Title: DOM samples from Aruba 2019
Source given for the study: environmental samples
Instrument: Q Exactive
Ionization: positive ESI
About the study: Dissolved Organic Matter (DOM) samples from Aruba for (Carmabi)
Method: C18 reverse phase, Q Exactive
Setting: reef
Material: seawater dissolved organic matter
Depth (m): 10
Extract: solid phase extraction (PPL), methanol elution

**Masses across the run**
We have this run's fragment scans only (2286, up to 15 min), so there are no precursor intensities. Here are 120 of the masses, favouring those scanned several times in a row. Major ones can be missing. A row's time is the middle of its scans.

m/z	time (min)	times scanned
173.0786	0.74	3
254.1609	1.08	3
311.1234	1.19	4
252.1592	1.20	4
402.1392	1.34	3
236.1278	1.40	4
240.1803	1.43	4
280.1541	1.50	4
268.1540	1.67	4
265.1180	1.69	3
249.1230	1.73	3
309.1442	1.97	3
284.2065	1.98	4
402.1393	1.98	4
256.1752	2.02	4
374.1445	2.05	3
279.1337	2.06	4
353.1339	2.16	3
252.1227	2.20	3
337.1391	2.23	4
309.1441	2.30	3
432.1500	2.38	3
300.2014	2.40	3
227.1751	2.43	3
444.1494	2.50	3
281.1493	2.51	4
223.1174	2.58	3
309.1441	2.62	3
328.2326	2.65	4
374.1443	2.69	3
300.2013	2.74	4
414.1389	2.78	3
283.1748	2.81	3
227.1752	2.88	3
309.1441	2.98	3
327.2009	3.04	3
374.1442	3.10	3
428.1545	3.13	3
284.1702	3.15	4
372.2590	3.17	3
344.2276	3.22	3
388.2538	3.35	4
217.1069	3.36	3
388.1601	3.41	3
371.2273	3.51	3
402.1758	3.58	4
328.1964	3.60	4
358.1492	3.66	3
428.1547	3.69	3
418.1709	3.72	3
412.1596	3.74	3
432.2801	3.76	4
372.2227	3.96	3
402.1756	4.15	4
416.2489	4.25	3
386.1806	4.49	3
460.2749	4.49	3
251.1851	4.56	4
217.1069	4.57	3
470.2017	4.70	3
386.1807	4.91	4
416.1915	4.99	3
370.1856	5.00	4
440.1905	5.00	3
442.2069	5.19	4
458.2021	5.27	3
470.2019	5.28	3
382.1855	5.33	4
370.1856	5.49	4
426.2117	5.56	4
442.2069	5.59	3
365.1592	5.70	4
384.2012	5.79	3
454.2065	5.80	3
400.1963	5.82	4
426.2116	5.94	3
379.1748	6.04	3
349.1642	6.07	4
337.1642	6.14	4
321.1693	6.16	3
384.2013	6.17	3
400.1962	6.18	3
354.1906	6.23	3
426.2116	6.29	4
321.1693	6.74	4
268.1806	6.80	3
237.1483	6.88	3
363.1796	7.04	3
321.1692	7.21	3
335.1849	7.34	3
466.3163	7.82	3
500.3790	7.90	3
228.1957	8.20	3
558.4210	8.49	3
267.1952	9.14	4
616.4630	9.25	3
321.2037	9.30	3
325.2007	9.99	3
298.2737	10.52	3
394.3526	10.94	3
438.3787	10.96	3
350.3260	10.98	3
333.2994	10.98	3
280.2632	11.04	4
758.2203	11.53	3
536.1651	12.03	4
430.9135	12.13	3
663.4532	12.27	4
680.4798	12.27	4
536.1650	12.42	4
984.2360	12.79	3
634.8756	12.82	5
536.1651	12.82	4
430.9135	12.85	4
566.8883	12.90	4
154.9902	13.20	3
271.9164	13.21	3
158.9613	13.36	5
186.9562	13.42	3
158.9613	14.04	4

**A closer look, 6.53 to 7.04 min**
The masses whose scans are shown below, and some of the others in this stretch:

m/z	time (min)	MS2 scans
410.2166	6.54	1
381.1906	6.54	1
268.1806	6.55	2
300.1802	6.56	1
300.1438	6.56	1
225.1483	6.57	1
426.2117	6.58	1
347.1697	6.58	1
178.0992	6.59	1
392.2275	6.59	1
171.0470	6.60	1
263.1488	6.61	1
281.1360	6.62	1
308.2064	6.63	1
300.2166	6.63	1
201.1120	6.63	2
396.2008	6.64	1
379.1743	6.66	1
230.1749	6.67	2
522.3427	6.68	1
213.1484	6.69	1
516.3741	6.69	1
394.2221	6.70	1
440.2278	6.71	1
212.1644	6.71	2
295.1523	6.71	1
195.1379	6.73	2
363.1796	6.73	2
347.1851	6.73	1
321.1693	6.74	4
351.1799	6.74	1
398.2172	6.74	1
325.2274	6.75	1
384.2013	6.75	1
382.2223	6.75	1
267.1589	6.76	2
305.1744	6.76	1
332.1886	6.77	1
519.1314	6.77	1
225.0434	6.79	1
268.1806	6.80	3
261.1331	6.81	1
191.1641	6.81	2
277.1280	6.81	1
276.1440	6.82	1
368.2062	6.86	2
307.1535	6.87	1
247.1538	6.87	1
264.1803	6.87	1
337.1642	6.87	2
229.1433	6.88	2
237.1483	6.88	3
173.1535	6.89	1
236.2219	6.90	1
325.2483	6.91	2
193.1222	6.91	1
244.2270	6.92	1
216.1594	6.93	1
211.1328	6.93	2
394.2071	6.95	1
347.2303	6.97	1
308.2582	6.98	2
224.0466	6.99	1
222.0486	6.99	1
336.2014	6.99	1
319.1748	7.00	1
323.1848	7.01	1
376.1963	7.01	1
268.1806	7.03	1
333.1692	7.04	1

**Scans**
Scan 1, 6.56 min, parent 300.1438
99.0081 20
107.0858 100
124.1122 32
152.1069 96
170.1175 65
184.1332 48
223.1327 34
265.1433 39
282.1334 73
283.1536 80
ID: C14H22NO6+; most likely C14H21NO6 as [M+H]+. No structure assigned. Confidence 0.84.
Annotated peaks: m/z 282.1334 C14H20NO5+ (H2O lost); m/z 223.1327 C13H19O3+ (CH3NO3 lost); m/z 184.1332 C10H18NO2+; m/z 170.1175 C9H16NO2+; m/z 152.1069 C9H14NO+; m/z 124.1122 C8H14N+; m/z 107.0858 C8H11+; m/z 99.0081 C4H3O3+

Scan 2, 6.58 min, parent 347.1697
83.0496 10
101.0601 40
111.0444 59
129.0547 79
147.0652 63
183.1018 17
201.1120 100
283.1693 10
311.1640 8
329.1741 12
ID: C16H27O8+; most likely C16H26O8 as [M+H]+. No structure assigned. Confidence 0.89.
Annotated peaks: m/z 201.1120 C10H17O4+; m/z 183.1018 C10H15O3+; m/z 147.0652 C6H11O4+; m/z 129.0547 C6H9O3+; m/z 111.0444 C6H7O2+; m/z 101.0601 C5H9O2+; m/z 83.0496 C5H7O+
Structure candidates for C16H26O8 [M+H]+, most likely first: 6-[4-(5-carboxypentanoyloxy)butoxy]-6-oxohexanoic acid, O=C(O)CCCCC(=O)OCCCCOC(=O)CCCCC(=O)O, p=0.46; 6-[3-(5-carboxypentanoyloxy)butoxy]-6-oxohexanoic acid, CC(CCOC(=O)CCCCC(=O)O)OC(=O)CCCCC(=O)O, p=0.15; CC(COC(=O)CCCCC(=O)O)COC(=O)CCCCC(=O)O, p=0.05; something else, p=0.34

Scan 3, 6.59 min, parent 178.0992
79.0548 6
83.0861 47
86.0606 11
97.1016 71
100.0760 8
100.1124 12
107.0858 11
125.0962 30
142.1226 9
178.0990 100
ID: [M+H]+ of C8H16ClNO; best candidate, uncertain: 8-chlorooctanamide, NC(=O)CCCCCCCCl. Confidence 0.64. Likely class: Fatty Acyls.
Annotated peaks: m/z 178.0990 C8H17ClNO+ precursor; m/z 142.1226 C8H16NO+ (HCl lost); m/z 100.1124 C6H14N+ (C2H3ClO lost); m/z 100.0760 C5H10NO+ (C3H7Cl lost); m/z 97.1016 C7H13+ (CH4ClNO lost); m/z 86.0606 C4H8NO+ (C4H9Cl lost); m/z 83.0861 C6H11+ (C2H6ClNO lost); m/z 79.0548 C6H7+
Structure candidates for C8H16ClNO [M+H]+, most likely first: 8-chlorooctanamide, NC(=O)CCCCCCCCl, p=0.64; something else, p=0.36

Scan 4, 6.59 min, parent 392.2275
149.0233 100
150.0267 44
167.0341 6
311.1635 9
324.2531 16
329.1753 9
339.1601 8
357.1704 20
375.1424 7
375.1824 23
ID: Best ion formula, uncertain: C18H34NO8+. A better scan would help confirm this.

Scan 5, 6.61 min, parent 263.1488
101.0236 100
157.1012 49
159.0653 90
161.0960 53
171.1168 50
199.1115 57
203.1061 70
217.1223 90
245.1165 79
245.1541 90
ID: Small ions: 159.0653 C7H11O4+, 101.0236 C4H5O3+. No confident formula. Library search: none.

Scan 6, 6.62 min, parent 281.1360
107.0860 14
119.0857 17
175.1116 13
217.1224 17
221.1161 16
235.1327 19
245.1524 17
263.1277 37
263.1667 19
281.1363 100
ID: The ion is C13H22NaO5+. Another ion of the same compound would help confirm this. Confidence 0.98.
Annotated peaks: m/z 281.1363 C13H22NaO5+ precursor; m/z 221.1161 C11H18NaO3+ (C2H4O2 lost); m/z 175.1116 C12H15O+; m/z 119.0857 C9H11+; m/z 107.0860 C8H11+

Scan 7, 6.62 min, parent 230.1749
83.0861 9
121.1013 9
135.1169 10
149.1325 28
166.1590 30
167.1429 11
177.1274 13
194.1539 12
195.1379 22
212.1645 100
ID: C12H24NO3+; most likely C12H23NO3 as [M+H]+. No structure assigned. Confidence 0.98. Likely class: Fatty Acyls.
Annotated peaks: m/z 212.1645 C12H22NO2+ (H2O lost); m/z 195.1379 C12H19O2+ (H2O + NH3 lost); m/z 194.1539 C12H20NO+ (2 H2O lost); m/z 177.1274 C12H17O+ (2 H2O + NH3 lost); m/z 167.1429 C11H19O+ (CH5NO2 lost); m/z 166.1590 C11H20N+ (CH2O2 + H2O lost); m/z 149.1325 C11H17+; m/z 135.1169 C10H15+; m/z 121.1013 C9H13+; m/z 83.0861 C6H11+
Structure candidates for C12H23NO3 [M+H]+, most likely first: 12-amino-12-oxododecanoic acid, NC(=O)CCCCCCCCCCC(=O)O (in silico), p=0.21; something else, p=0.79

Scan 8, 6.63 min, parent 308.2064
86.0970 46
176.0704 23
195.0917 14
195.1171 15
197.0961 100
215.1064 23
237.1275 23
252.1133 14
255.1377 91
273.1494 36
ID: Best ion formula, uncertain: C14H30NO6+. This spectrum alone may not be enough to confirm it. Some main peaks are unassigned, so the spectrum may be mixed.

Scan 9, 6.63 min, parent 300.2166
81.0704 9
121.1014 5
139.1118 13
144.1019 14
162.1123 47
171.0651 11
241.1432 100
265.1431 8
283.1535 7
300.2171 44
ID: The ion is C16H30NO4+. Confidence 1.00. Likely class: Fatty Acyls.
Annotated peaks: m/z 300.2171 C16H30NO4+ precursor; m/z 241.1432 C13H21O4+ (C3H9N lost); m/z 171.0651 C8H11O4+; m/z 162.1123 C7H16NO3+; m/z 144.1019 C7H14NO2+; m/z 139.1118 C9H15O+; m/z 121.1014 C9H13+; m/z 81.0704 C6H9+

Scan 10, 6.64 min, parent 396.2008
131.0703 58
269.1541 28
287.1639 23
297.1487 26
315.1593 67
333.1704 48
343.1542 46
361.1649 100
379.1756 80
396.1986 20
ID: C20H30NO7+; most likely C20H26O7 as [M+NH4]+. No structure assigned. Confidence 0.95.
Annotated peaks: m/z 396.1986 C20H30NO7+ precursor; m/z 379.1756 C20H27O7+ (NH3 lost); m/z 361.1649 C20H25O6+ (H2O + NH3 lost); m/z 343.1542 C20H23O5+ (2 H2O + NH3 lost); m/z 333.1704 C19H25O5+ (CH5NO2 lost); m/z 315.1593 C19H23O4+; m/z 297.1487 C19H21O3+; m/z 287.1639 C18H23O3+; m/z 269.1541 C18H21O2+; m/z 131.0703 C6H11O3+

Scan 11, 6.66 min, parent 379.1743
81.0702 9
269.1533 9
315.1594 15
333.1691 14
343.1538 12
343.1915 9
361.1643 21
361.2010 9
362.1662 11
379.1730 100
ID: Neutral losses: H2O to 361.1643, 2 H2O to 343.1538, CH2O2 to 333.1691, CH2O2 + H2O to 315.1594. Small ions: 81.0702 C6H9+. No confident formula. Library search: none.

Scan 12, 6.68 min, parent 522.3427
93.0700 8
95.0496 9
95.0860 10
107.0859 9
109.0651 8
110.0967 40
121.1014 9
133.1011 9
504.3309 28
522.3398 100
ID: Small ions: 133.1011 C10H13+, 121.1014 C9H13+, 110.0967 C7H12N+, 109.0651 C7H9O+, 107.0859 C8H11+, 95.0860 C7H11+, 95.0496 C6H7O+, 93.0700 C7H9+. No confident formula. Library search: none.

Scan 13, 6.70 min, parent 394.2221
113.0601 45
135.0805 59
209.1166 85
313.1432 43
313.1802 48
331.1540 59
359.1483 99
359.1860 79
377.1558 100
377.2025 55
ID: The ion is C21H32NO6+. Confidence 1.00. Likely class: Benzene and substituted derivatives.
Annotated peaks: m/z 359.1860 C21H27O5+ (H2O + NH3 lost); m/z 331.1540 C19H23O5+; m/z 313.1802 C20H25O3+; m/z 313.1432 C19H21O4+; m/z 209.1166 C12H17O3+; m/z 135.0805 C9H11O+; m/z 113.0601 C6H9O2+

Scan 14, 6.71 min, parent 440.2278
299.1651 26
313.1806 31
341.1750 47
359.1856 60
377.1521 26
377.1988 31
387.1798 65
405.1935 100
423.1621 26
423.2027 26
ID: C22H34NO8+; most likely C22H30O8 as [M+NH4]+. No structure assigned. Confidence 0.89.
Annotated peaks: m/z 423.2027 C22H31O8+ (NH3 lost); m/z 387.1798 C22H27O6+ (2 H2O + NH3 lost); m/z 359.1856 C21H27O5+; m/z 341.1750 C21H25O4+; m/z 313.1806 C20H25O3+; m/z 299.1651 C19H23O3+

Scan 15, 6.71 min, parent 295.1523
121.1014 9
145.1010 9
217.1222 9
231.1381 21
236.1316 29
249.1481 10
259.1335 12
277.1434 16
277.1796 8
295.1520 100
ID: Neutral losses: H2O to 277.1434, CH2O2 to 249.1481, CH2O2 + H2O to 231.1381. Small ions: 145.1010 C11H13+, 121.1014 C9H13+. No confident formula. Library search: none.

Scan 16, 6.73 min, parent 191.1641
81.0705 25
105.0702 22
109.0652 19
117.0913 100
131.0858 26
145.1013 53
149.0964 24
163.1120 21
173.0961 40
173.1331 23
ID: C10H23O3+; most likely C10H22O3 as [M+H]+. No structure assigned.

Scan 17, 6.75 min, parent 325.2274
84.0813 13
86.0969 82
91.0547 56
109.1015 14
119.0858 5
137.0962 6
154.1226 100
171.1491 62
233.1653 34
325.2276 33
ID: [M]+ of C21H29N2O; best candidate, uncertain: Denatonium, CC[N+](CC)(CC(=O)Nc1c(C)cccc1C)Cc1ccccc1. Confidence 0.67.
Annotated peaks: m/z 325.2276 C21H29N2O+ precursor; m/z 233.1653 C14H21N2O+ (C7H8 lost); m/z 171.1491 C9H19N2O+; m/z 154.1226 C9H16NO+; m/z 137.0962 C9H13O+; m/z 119.0858 C9H11+; m/z 109.1015 C8H13+; m/z 91.0547 C7H7+; m/z 86.0969 C5H12N+; m/z 84.0813 C5H10N+
Structure candidates for C21H29N2O [M]+, most likely first: Denatonium, CC[N+](CC)(CC(=O)Nc1c(C)cccc1C)Cc1ccccc1, p=0.67; something else, p=0.33

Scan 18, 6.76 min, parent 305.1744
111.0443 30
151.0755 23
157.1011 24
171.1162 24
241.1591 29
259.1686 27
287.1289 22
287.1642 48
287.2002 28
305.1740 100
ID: The ion is C18H25O4+. Confidence 1.00.
Annotated peaks: m/z 305.1740 C18H25O4+ precursor; m/z 287.1642 C18H23O3+ (H2O lost); m/z 241.1591 C17H21O+ (CH2O2 + H2O lost); m/z 171.1162 C13H15+; m/z 157.1011 C12H13+; m/z 151.0755 C9H11O2+; m/z 111.0443 C6H7O2+

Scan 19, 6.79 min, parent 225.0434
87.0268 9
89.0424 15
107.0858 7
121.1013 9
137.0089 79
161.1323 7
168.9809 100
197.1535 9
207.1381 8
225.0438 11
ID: Neutral losses: C4H8 to 168.9809. No confident formula. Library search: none.

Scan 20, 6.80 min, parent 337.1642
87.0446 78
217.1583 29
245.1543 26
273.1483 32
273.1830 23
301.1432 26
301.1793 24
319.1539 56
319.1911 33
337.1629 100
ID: Neutral losses: H2O to 319.1539, 2 H2O to 301.1432, CH2O2 + H2O to 273.1483. Small ions: 87.0446 C4H7O2+. No confident formula. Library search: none.

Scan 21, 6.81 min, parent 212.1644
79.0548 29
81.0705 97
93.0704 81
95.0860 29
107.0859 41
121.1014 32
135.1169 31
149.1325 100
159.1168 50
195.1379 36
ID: Elutes with scan 7, and together they fit one molecule, C12H23NO3, as [M+H]+ there and [M+H-H2O]+ here. The ion is then C12H22NO2+.
Annotated peaks: m/z 195.1379 C12H19O2+ (NH3 lost); m/z 159.1168 C12H15+ (2 H2O + NH3 lost); m/z 149.1325 C11H17+ (CH5NO2 lost); m/z 135.1169 C10H15+ (C2H7NO2 lost); m/z 121.1014 C9H13+ (C3H9NO2 lost); m/z 107.0859 C8H11+; m/z 95.0860 C7H11+; m/z 93.0704 C7H9+; m/z 81.0705 C6H9+; m/z 79.0548 C6H7+

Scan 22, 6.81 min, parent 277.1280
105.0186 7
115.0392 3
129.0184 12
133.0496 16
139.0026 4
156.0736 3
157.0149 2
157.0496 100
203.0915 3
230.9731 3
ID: Neutral formula C12H20O7 ([M+H]+); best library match Triethyl citrate, SMILES C(C)OC(=O)CC(O)(CC(=O)OCC)C(=O)OCC. Compound class: Carboxylic acids and derivatives.
Annotated peaks: m/z 203.0915 C9H15O5+ (C3H6O2 lost); m/z 157.0496 C7H9O4+; m/z 133.0496 C5H9O4+; m/z 129.0184 C5H5O4+; m/z 115.0392 C5H7O3+; m/z 105.0186 C3H5O4+

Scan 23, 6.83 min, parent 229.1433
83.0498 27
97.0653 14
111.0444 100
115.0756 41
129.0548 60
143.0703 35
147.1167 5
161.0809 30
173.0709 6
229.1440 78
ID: The ion is C12H21O4+. Confidence 0.99.
Annotated peaks: m/z 229.1440 C12H21O4+ precursor; m/z 161.0809 C7H13O4+ (C5H8 lost); m/z 147.1167 C11H15+; m/z 143.0703 C7H11O3+ (C5H10O lost); m/z 129.0548 C6H9O3+; m/z 115.0756 C6H11O2+; m/z 111.0444 C6H7O2+; m/z 97.0653 C6H9O+; m/z 83.0498 C5H7O+

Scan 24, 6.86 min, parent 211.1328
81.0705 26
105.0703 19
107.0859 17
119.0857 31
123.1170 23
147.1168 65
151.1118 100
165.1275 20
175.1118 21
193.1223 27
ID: C12H19O3+; most likely C12H18O3 as [M+H]+. No structure assigned. Confidence 0.86.
Annotated peaks: m/z 193.1223 C12H17O2+ (H2O lost); m/z 175.1118 C12H15O+ (2 H2O lost); m/z 165.1275 C11H17O+ (CH2O2 lost); m/z 151.1118 C10H15O+ (C2H4O2 lost); m/z 147.1168 C11H15+ (CH2O2 + H2O lost); m/z 123.1170 C9H15+ (C3H4O3 lost); m/z 119.0857 C9H11+ (C3H8O3 lost); m/z 107.0859 C8H11+; m/z 105.0703 C8H9+; m/z 81.0705 C6H9+

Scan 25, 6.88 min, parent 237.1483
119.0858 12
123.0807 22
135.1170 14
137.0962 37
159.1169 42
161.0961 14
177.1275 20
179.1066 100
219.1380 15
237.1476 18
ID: C14H21O3+; most likely C14H20O3 as [M+H]+. No structure assigned. Confidence 0.76.
Annotated peaks: m/z 237.1476 C14H21O3+ precursor; m/z 219.1380 C14H19O2+ (H2O lost); m/z 179.1066 C11H15O2+ (C3H6O lost); m/z 177.1275 C12H17O+ (C2H4O2 lost); m/z 161.0961 C11H13O+ (C3H8O2 lost); m/z 159.1169 C12H15+ (C2H6O3 lost); m/z 137.0962 C9H13O+; m/z 135.1170 C10H15+; m/z 123.0807 C8H11O+; m/z 119.0858 C9H11+
Structure candidates for C14H20O3 [M+H]+, most likely first: CC(=O)C=C(C)C12OOC(C=C1C)CC2(C)C, p=0.47; CC(=O)C=C(C)C12OC1(C)C1OC1CC2(C)C, p=0.12; 4-[5-(4-oxopentan-2-yl)furan-2-yl]pentan-2-one, CC(=O)CC(C)c1ccc(C(C)CC(C)=O)o1, p=0.10; something else, p=0.31

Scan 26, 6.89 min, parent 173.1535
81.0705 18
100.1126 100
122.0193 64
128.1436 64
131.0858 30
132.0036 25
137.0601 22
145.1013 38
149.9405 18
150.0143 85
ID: Small ions: 128.1436 C8H18N+, 100.1126 C6H14N+. No confident formula. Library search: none.

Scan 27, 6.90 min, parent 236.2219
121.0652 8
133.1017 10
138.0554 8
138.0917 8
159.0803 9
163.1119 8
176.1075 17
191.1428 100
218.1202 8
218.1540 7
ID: No confident formula. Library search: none.

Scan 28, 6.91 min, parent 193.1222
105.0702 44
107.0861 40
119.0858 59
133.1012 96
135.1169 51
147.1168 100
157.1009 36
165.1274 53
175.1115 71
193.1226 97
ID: Comes out with scan 24, and the two masses fit one molecule, C12H18O3, as [M+H]+ there and [M+H-H2O]+ here. [M+H-H2O]+ of C12H18O3; probably Jasmonic acid, CCC=CCC1C(=O)CCC1CC(=O)O or a near isomer. Confidence 0.77.
Annotated peaks: m/z 193.1226 C12H17O2+ precursor; m/z 175.1115 C12H15O+ (H2O lost); m/z 165.1274 C11H17O+ (CO lost); m/z 157.1009 C12H13+ (2 H2O lost); m/z 147.1168 C11H15+ (CH2O2 lost); m/z 135.1169 C10H15+ (C2H2O2 lost); m/z 133.1012 C10H13+ (C2H4O2 lost); m/z 119.0858 C9H11+ (C3H6O2 lost); m/z 107.0861 C8H11+ (C4H6O2 lost); m/z 105.0702 C8H9+ (C4H8O2 lost)
Structure candidates for C12H18O3 [M+H-H2O]+, most likely first: Jasmonic acid, CCC=CCC1C(=O)CCC1CC(=O)O, p=0.22; something else, p=0.78

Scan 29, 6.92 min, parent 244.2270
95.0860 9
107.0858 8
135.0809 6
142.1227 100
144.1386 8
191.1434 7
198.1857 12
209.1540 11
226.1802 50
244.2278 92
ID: Best ion formula, uncertain: C14H30NO2+. Confidence 0.79.
Annotated peaks: m/z 244.2278 C14H30NO2+ precursor; m/z 198.1857 C12H24NO+ (C2H6O lost); m/z 144.1386 C8H18NO+; m/z 142.1227 C8H16NO+; m/z 107.0858 C8H11+; m/z 95.0860 C7H11+

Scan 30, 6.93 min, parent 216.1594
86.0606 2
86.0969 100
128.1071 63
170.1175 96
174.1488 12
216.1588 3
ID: Putatively Ethyl 3-(N-butylacetamido)propionate (C11H21NO3, [M+H]+): N(CCCC)(CCC(=O)OCC)C(C)=O. Belongs to Carboxylic acids and derivatives.
Annotated peaks: m/z 216.1588 C11H22NO3+ precursor; m/z 174.1488 C9H20NO2+ (C2H2O lost); m/z 170.1175 C9H16NO2+ (C2H6O lost); m/z 128.1071 C7H14NO+ (C4H8O2 lost); m/z 86.0969 C5H12N+

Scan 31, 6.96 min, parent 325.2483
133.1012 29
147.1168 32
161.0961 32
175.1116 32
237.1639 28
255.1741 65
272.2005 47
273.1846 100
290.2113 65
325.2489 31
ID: C18H33N2O3+; most likely C18H32N2O3 as [M+H]+. No structure assigned. A better scan would help confirm this. Confidence 0.84.
Annotated peaks: m/z 325.2489 C18H33N2O3+ precursor; m/z 290.2113 C18H28NO2+ (H2O + NH3 lost); m/z 272.2005 C18H26NO+ (2 H2O + NH3 lost); m/z 175.1116 C12H15O+; m/z 161.0961 C11H13O+; m/z 147.1168 C11H15+; m/z 133.1012 C10H13+

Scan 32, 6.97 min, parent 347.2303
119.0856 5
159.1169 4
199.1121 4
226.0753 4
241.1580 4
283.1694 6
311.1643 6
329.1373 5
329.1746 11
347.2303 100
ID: Elutes with scan 31, and together they fit one molecule, C18H32N2O3, as [M+H]+ there and [M+Na]+ here. Going by this scan only: Small ions: 119.0856 C9H11+. No confident formula. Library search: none.

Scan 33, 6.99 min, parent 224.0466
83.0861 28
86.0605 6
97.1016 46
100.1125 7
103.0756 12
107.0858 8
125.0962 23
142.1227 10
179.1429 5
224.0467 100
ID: Small ions: 107.0858 C8H11+, 86.0605 C4H8NO+. No confident formula. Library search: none.

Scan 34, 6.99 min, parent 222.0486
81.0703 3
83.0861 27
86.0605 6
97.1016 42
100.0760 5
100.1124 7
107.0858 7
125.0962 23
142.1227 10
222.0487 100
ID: [M+H]+ of C8H16BrNO; best candidate, uncertain: 8-bromooctanamide, NC(=O)CCCCCCCBr. Confidence 0.50. Likely class: Fatty Acyls.
Annotated peaks: m/z 222.0487 C8H17BrNO+ precursor; m/z 142.1227 C8H16NO+ (HBr lost); m/z 107.0858 C8H11+; m/z 100.1124 C6H14N+; m/z 100.0760 C5H10NO+; m/z 97.1016 C7H13+; m/z 86.0605 C4H8NO+; m/z 83.0861 C6H11+; m/z 81.0703 C6H9+
Structure candidates for C8H16BrNO [M+H]+, most likely first: 8-bromooctanamide, NC(=O)CCCCCCCBr, p=0.50; something else, p=0.50

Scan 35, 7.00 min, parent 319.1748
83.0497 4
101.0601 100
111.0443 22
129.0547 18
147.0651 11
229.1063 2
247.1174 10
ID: C15H27O7+; most likely C15H26O7 as [M+H]+. No structure assigned. Confidence 0.92.
Annotated peaks: m/z 247.1174 C11H19O6+ (C4H8O lost); m/z 147.0651 C6H11O4+; m/z 129.0547 C6H9O3+; m/z 111.0443 C6H7O2+; m/z 101.0601 C5H9O2+; m/z 83.0497 C5H7O+
Structure candidates for C15H26O7 [M+H]+, most likely first: 5-[6-(4-hydroxybutoxy)-6-oxohexanoyl]oxypentanoic acid, O=C(O)CCCCOC(=O)CCCCC(=O)OCCCCO, p=0.14; something else, p=0.86

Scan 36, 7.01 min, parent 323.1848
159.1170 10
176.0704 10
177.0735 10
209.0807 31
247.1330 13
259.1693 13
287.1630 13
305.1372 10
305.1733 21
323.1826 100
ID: Neutral losses: CH2O2 + H2O to 259.1693. Small ions: 159.1170 C12H15+. No confident formula. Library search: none.

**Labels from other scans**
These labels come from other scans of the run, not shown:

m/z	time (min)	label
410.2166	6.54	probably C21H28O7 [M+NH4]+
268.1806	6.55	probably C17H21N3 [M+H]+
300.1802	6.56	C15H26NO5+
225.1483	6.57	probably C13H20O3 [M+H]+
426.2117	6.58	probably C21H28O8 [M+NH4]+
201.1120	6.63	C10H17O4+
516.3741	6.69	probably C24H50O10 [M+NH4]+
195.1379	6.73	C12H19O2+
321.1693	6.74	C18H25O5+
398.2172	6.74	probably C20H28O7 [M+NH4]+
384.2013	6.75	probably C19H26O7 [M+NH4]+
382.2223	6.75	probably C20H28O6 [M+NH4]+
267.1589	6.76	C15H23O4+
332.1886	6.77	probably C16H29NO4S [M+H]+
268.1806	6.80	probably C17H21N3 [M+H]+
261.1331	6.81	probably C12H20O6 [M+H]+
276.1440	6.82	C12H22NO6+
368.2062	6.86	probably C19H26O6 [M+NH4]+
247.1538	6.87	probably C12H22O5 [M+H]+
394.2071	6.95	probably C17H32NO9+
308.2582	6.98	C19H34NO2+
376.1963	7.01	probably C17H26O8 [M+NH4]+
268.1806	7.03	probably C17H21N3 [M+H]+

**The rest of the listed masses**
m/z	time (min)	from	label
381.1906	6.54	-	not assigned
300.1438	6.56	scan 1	probably C14H21NO6 [M+H]+
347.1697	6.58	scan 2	probably C16H26O8 [M+H]+
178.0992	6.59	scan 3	tentatively 8-chlorooctanamide, C8H16ClNO [M+H]+
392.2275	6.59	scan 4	tentatively C18H34NO8+
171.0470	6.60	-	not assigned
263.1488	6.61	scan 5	not assigned
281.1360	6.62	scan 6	probably C13H22NaO5+
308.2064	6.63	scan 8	tentatively C14H30NO6+ (the spectrum may be mixed)
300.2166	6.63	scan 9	C16H30NO4+
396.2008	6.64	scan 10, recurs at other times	probably C20H26O7 [M+NH4]+ (perhaps background, or a peak's tail)
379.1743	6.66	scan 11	not assigned
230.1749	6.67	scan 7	probably C12H23NO3 [M+H]+
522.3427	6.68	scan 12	not assigned
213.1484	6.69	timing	probably [M+H-NH3]+ of the molecule that gives 230.1749 (C12H23NO3)
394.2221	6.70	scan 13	C21H32NO6+
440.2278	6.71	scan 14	probably C22H30O8 [M+NH4]+
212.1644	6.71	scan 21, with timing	probably [M+H-H2O]+ of the molecule that gives 230.1749 (C12H23NO3)
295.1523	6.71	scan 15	not assigned
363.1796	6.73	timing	probably [M+H-H2O]+ of the molecule that gives 398.2172 (C20H28O7)
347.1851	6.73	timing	probably [M+H-H2O]+ of the molecule that gives 382.2223 (C20H28O6)
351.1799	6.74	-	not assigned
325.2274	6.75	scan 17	tentatively Denatonium, C21H29N2O [M]+, usually a lab contaminant
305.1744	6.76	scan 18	C18H25O4+
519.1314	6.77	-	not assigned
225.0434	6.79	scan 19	not assigned
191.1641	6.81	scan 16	probably C10H22O3 [M+H]+
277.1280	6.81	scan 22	putatively Triethyl citrate, C12H20O7 [M+H]+, usually a lab contaminant
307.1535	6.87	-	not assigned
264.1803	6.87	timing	probably [M+NH4]+ of the molecule that gives 247.1538 (C12H22O5)
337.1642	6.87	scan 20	not assigned
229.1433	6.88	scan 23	C12H21O4+
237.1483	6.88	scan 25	probably C14H20O3 [M+H]+
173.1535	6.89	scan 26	not assigned
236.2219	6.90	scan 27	not assigned
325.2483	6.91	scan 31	probably C18H32N2O3 [M+H]+
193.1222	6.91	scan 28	likely Jasmonic acid or an isomer, C12H18O3 [M+H-H2O]+
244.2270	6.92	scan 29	tentatively C14H30NO2+
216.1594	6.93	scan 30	putatively Ethyl 3-(N-butylacetamido)propionate, C11H21NO3 [M+H]+
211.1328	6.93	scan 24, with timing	probably [M+H]+ of the molecule that gives 193.1222 (likely Jasmonic acid or an isomer)
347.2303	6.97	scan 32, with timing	probably [M+Na]+ of the molecule that gives 325.2483 (C18H32N2O3)
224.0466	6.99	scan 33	not assigned
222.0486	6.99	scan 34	tentatively 8-bromooctanamide, C8H16BrNO [M+H]+
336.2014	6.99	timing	probably [M+NH4]+ of the molecule that gives 319.1748 (C15H26O7)
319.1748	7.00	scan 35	probably C15H26O7 [M+H]+
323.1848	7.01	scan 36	not assigned
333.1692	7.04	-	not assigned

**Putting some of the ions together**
- At 6.67 min, 3 masses probably come from one molecule, C12H23NO3: 230.1749 [M+H]+, 212.1644 [M+H-H2O]+ and 213.1484 [M+H-NH3]+.
- At 6.74 min, 2 masses probably come from one molecule, C20H28O7: 398.2172 [M+NH4]+ and 363.1796 [M+H-H2O]+.
- At 6.75 min, 2 masses probably come from one molecule, C20H28O6: 382.2223 [M+NH4]+ and 347.1851 [M+H-H2O]+.
- At 6.87 min, 2 masses probably come from one molecule, C12H22O5: 247.1538 [M+H]+ and 264.1803 [M+NH4]+.
- At 6.91 min, 2 masses probably come from one molecule, C18H32N2O3: 325.2483 [M+H]+ and 347.2303 [M+Na]+.
- At 6.91 min, 2 masses probably come from one molecule, likely Jasmonic acid or an isomer (C12H18O3): 193.1222 [M+H-H2O]+ and 211.1328 [M+H]+.
- At 7.00 min, 2 masses probably come from one molecule, C15H26O7: 319.1748 [M+H]+ and 336.2014 [M+NH4]+.